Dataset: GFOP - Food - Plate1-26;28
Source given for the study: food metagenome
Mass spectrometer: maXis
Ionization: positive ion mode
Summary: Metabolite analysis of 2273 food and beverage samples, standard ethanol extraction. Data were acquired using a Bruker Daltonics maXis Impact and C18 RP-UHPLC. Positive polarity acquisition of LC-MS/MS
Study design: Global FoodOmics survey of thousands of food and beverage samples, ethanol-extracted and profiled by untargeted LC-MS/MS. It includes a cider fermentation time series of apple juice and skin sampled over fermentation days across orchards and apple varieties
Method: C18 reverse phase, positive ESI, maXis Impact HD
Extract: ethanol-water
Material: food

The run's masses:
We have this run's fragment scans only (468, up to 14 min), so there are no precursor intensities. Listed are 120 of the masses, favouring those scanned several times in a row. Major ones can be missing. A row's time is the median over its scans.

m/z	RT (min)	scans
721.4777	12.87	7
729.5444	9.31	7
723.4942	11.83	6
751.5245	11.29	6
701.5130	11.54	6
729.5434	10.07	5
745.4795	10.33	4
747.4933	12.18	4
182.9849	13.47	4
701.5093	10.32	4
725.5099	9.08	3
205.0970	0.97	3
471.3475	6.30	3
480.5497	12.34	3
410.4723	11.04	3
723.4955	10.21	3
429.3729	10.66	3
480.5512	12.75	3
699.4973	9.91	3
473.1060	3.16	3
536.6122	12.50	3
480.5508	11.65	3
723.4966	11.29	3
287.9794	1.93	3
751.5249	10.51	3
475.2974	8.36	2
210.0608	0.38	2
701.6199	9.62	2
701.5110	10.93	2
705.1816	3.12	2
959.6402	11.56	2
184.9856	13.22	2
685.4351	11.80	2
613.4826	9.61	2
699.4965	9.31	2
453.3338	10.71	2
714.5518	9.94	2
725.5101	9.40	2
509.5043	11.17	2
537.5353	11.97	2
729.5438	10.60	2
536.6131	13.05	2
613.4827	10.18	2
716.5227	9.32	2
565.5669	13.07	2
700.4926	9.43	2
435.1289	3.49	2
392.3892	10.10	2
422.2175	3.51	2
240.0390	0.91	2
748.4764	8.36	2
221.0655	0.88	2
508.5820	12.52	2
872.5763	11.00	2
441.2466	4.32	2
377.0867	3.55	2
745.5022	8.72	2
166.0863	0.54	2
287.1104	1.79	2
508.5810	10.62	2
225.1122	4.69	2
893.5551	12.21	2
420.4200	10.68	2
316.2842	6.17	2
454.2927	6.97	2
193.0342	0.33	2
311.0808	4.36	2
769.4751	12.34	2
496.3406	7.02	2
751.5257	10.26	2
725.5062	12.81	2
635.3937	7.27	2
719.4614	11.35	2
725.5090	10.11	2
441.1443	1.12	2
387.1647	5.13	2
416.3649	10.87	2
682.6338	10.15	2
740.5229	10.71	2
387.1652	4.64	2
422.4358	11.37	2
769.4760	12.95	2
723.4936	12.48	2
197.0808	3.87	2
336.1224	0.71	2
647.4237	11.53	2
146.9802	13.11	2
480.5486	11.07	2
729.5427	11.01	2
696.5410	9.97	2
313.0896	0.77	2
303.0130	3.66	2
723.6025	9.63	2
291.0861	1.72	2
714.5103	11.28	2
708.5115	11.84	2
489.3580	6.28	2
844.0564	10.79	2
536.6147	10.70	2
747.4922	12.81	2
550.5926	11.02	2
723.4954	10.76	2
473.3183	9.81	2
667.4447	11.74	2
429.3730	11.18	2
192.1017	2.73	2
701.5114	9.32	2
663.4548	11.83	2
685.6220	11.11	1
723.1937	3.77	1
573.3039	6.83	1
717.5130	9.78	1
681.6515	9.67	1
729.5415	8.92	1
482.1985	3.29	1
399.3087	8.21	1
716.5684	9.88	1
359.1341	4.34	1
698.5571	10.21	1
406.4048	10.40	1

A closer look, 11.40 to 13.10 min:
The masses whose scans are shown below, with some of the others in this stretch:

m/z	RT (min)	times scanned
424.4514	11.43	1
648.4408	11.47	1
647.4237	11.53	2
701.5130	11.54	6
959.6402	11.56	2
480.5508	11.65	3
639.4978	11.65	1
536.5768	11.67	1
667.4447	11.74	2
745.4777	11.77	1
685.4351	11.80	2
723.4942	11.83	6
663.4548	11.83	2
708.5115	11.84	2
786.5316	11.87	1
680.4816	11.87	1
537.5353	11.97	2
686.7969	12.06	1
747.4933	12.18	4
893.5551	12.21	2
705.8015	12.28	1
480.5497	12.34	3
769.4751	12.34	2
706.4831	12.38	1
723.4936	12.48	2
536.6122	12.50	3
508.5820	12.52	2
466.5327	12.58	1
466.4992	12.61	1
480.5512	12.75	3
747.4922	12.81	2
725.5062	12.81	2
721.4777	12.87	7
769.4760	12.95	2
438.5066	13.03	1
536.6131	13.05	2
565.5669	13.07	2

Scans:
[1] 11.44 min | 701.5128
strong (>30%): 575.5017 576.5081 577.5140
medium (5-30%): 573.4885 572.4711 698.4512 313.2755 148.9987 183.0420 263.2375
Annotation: [M+H]+ of C39H73O8P; a weak lead is CCCCCC=CCC=CCCCCCCCC(=O)OCC(COP(=O)(O)OCC)OC(=O)CCCCCCCCCCCCCCC or something close to it.

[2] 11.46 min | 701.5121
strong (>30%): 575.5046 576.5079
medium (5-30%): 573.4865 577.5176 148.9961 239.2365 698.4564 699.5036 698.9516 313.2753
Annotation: [M+H]+ of C39H73O8P; a weak lead is CCCCCC=CCC=CCCCCCCCC(=O)OCC(COP(=O)(O)OCC)OC(=O)CCCCCCCCCCCCCCC or something close to it. Confidence 0.52.
Fragment ions:
- 239.2365 C16H31O+
- 573.4865 C37H65O4+
- 575.5046 C37H67O4+
- 577.5176 C37H69O4+

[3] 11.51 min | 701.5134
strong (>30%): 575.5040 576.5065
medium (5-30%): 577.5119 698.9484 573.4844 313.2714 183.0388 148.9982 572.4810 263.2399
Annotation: [M+H]+ of C39H73O8P; a weak lead is CCCCCC=CCC=CCCCCCCCC(=O)OCC(COP(=O)(O)OCC)OC(=O)CCCCCCCCCCCCCCC or something close to it. A better scan would help confirm this. Confidence 0.52.
Fragment ions:
- 575.5040 C37H67O4+

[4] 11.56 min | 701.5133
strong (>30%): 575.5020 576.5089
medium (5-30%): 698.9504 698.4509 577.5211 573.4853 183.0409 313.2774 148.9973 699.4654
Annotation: [M+H]+ of C39H73O8P; a weak lead is 1-palmitoyl-2-linoleoyl-glycero-3-phosphoethanol, CCCCCC=CCC=CCCCCCCCC(=O)OC(COC(=O)CCCCCCCCCCCCCCC)COP(=O)(O)OCC or something close to it.

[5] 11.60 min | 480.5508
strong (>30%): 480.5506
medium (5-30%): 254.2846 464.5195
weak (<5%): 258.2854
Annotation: Tentative composition C33H70N+. Confidence 0.72.
Fragment ions:
- 254.2846 C17H36N+
- 464.5195 C32H66N+ loss of CH4
- 480.5506 C33H70N+ (precursor)

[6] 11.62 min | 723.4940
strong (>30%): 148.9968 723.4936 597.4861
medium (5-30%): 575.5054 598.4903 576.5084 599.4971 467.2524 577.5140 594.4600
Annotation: [M+Na]+ of C39H73O8P; a weak lead is CCCCCC=CCC=CCCCCCCCC(=O)OCC(COP(=O)(O)OCC)OC(=O)CCCCCCCCCCCCCCC or something close to it. Confidence 0.53.
Fragment ions:
- 148.9968 C2H7NaO4P+
- 467.2524 C23H41NaO6P+
- 575.5054 C37H67O4+
- 723.4936 C39H73NaO8P+ (precursor)

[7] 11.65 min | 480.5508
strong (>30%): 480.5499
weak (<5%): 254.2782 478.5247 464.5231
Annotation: Tentative composition C33H70N+. A better scan would help confirm this.

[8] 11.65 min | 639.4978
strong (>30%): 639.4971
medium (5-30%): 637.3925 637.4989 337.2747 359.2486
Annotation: Tentative composition C41H67O5+.

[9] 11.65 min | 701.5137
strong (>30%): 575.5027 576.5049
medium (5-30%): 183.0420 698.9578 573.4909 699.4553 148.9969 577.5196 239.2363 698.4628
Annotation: [M+H]+ of C39H73O8P; a weak lead is CCCCCC=CCC=CCCCCCCCC(=O)OCC(COP(=O)(O)OCC)OC(=O)CCCCCCCCCCCCCCC or something close to it. Confidence 0.52.
Fragment ions:
- 183.0420 C5H12O5P+
- 239.2363 C16H31O+
- 575.5027 C37H67O4+
- 577.5196 C37H69O4+

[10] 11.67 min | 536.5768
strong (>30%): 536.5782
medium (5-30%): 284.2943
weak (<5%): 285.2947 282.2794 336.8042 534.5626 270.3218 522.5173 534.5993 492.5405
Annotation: Composition C36H74NO+; not identified further. A better scan would help confirm this.

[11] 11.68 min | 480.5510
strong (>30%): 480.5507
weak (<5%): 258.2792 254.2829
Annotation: Composition C33H70N+; not identified further. A better scan would help confirm this.

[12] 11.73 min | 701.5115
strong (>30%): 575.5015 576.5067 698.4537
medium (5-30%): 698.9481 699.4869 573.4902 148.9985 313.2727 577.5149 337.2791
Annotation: Composition C39H74O8P+; not identified further.

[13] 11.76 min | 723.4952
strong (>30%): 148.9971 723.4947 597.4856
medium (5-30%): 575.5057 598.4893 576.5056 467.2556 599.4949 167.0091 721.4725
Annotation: [M+Na]+ of C39H73O8P; a weak lead is CCCCCC=CCC=CCCCCCCCC(=O)OCC(COP(=O)(O)OCC)OC(=O)CCCCCCCCCCCCCCC or something close to it. Confidence 0.53.
Fragment ions:
- 148.9971 C2H7NaO4P+
- 167.0091 C2H9NaO5P+
- 575.5057 C37H67O4+
- 723.4947 C39H73NaO8P+ (precursor)

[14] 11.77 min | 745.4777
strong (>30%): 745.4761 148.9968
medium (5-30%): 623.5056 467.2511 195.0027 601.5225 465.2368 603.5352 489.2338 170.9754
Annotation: Appears at about the same time as scan 6, and the two masses fit one molecule, C39H73O8P, as [M+Na]+ there and [M+2Na-H]+ here. Going by this scan only: Tentative composition C41H71NaO8P+. This ion alone may not settle the call. Confidence 0.90.
Fragment ions:
- 148.9968 C2H7NaO4P+
- 195.0027 C3H9NaO6P+
- 465.2368 C23H39NaO6P+
- 603.5352 C39H71O4+
- 745.4761 C41H71NaO8P+ (precursor)

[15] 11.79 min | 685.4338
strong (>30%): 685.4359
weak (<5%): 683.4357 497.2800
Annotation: Composition C42H63NaO4P+; not identified further. This ion alone may not settle the call.

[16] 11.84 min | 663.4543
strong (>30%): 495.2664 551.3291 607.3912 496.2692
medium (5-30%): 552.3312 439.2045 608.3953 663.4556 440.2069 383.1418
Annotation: Neutral formula C42H63O4P ([M+H]+); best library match Tris(2,4-di-tert-butylphenyl)phosphate, SMILES CC(C)(C)c1ccc(OP(=O)(Oc2ccc(C(C)(C)C)cc2C(C)(C)C)Oc2ccc(C(C)(C)C)cc2C(C)(C)C)c(C(C)(C)C)c1.
Fragment ions:
- 383.1418 C22H24O4P+
- 439.2045 C26H32O4P+
- 495.2664 C30H40O4P+
- 551.3291 C34H48O4P+
- 607.3912 C38H56O4P+ loss of C4H8
- 663.4556 C42H64O4P+ (precursor)

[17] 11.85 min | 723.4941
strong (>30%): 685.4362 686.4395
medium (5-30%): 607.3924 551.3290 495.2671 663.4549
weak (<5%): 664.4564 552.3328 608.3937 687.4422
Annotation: Composition C39H73NaO8P+; not identified further. A better scan would help confirm this. Much of the strong signal is not assigned to this ion.

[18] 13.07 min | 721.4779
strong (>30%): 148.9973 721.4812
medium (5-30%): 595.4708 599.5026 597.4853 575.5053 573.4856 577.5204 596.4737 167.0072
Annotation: CCC=CCC=CCC=CCCCCCCCC(=O)OC(COC(=O)CCCCCCCCCCCCCCC)COP(=O)(O)OCC or a close isomer (C39H71O8P, [M+Na]+). Confidence 0.92.
Possible structures for C39H71O8P [M+Na]+ (probability):
- CCC=CCC=CCC=CCCCCCCCC(=O)OC(COC(=O)CCCCCCCCCCCCCCC)COP(=O)(O)OCC, p=0.22
- CCCC=CCC=CCCCCCCCC(=O)OC(COC(=O)CCCCCCCC=CCCCCCCCC)COP(=O)(O)OCC, p=0.04
- CCC=CCC=CCC=CCCCCCCCCCC(=O)OC(COC(=O)CCCCCCCCCCCCC)COP(=O)(O)OCC, p=0.03
- other, p=0.71
Fragment ions:
- 148.9973 C2H7NaO4P+
- 167.0072 C2H9NaO5P+
- 573.4856 C35H66NaO4+
- 575.5053 C37H67O4+
- 577.5204 C37H69O4+
- 597.4853 C37H66NaO4+
- 599.5026 C37H68NaO4+
- 721.4812 C39H71NaO8P+ (precursor)

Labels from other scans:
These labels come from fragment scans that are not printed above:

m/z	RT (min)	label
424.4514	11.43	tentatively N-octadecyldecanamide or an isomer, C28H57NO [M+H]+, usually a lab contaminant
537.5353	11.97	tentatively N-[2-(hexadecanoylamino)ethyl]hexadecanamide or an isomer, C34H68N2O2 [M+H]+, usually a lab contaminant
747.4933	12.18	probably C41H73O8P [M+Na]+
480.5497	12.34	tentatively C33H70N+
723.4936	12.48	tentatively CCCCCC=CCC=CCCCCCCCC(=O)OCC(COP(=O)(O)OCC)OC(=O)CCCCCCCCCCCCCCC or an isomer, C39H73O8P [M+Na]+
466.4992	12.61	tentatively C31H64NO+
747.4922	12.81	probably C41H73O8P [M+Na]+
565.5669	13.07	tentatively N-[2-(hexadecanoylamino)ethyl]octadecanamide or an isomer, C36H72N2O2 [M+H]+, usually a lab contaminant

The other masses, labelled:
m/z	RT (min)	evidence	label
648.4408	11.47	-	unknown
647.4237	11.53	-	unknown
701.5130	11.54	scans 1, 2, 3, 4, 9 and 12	tentatively CCCCCC=CCC=CCCCCCCCC(=O)OCC(COP(=O)(O)OCC)OC(=O)CCCCCCCCCCCCCCC or an isomer, C39H73O8P [M+H]+
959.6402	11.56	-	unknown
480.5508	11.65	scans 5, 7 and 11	tentatively C33H70N+
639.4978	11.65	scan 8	tentatively C41H67O5+
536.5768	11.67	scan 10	probably C36H74NO+
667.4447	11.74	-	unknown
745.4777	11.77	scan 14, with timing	tentatively C41H71NaO8P+, though it may just be [M+2Na-H]+ of the molecule that gives 723.4942 (C39H73O8P)
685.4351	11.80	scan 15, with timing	probably [M+Na]+ of the molecule that gives 663.4548 (putatively Tris(2,4-di-tert-butylphenyl)phosphate), usually a lab contaminant
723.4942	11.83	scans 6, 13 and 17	tentatively CCCCCC=CCC=CCCCCCCCC(=O)OCC(COP(=O)(O)OCC)OC(=O)CCCCCCCCCCCCCCC or an isomer, C39H73O8P [M+Na]+
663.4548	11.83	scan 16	putatively Tris(2,4-di-tert-butylphenyl)phosphate, C42H63O4P [M+H]+, usually a lab contaminant
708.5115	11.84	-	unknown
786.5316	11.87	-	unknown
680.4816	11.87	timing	probably [M+NH4]+ of the molecule that gives 663.4548 (putatively Tris(2,4-di-tert-butylphenyl)phosphate), usually a lab contaminant
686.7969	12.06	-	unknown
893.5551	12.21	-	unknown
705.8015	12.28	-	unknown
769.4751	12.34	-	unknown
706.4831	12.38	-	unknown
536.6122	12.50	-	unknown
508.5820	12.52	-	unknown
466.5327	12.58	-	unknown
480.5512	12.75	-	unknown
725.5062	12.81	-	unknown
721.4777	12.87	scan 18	CCC=CCC=CCC=CCCCCCCCC(=O)OC(COC(=O)CCCCCCCCCCCCCCC)COP(=O)(O)OCC or an isomer, C39H71O8P [M+Na]+
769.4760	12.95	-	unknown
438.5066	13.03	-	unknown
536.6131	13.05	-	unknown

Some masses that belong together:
- At 11.83 min, 3 masses probably come from one molecule, putatively Tris(2,4-di-tert-butylphenyl)phosphate (C42H63O4P), usually a lab contaminant: 663.4548 [M+H]+, 685.4351 [M+Na]+ and 680.4816 [M+NH4]+.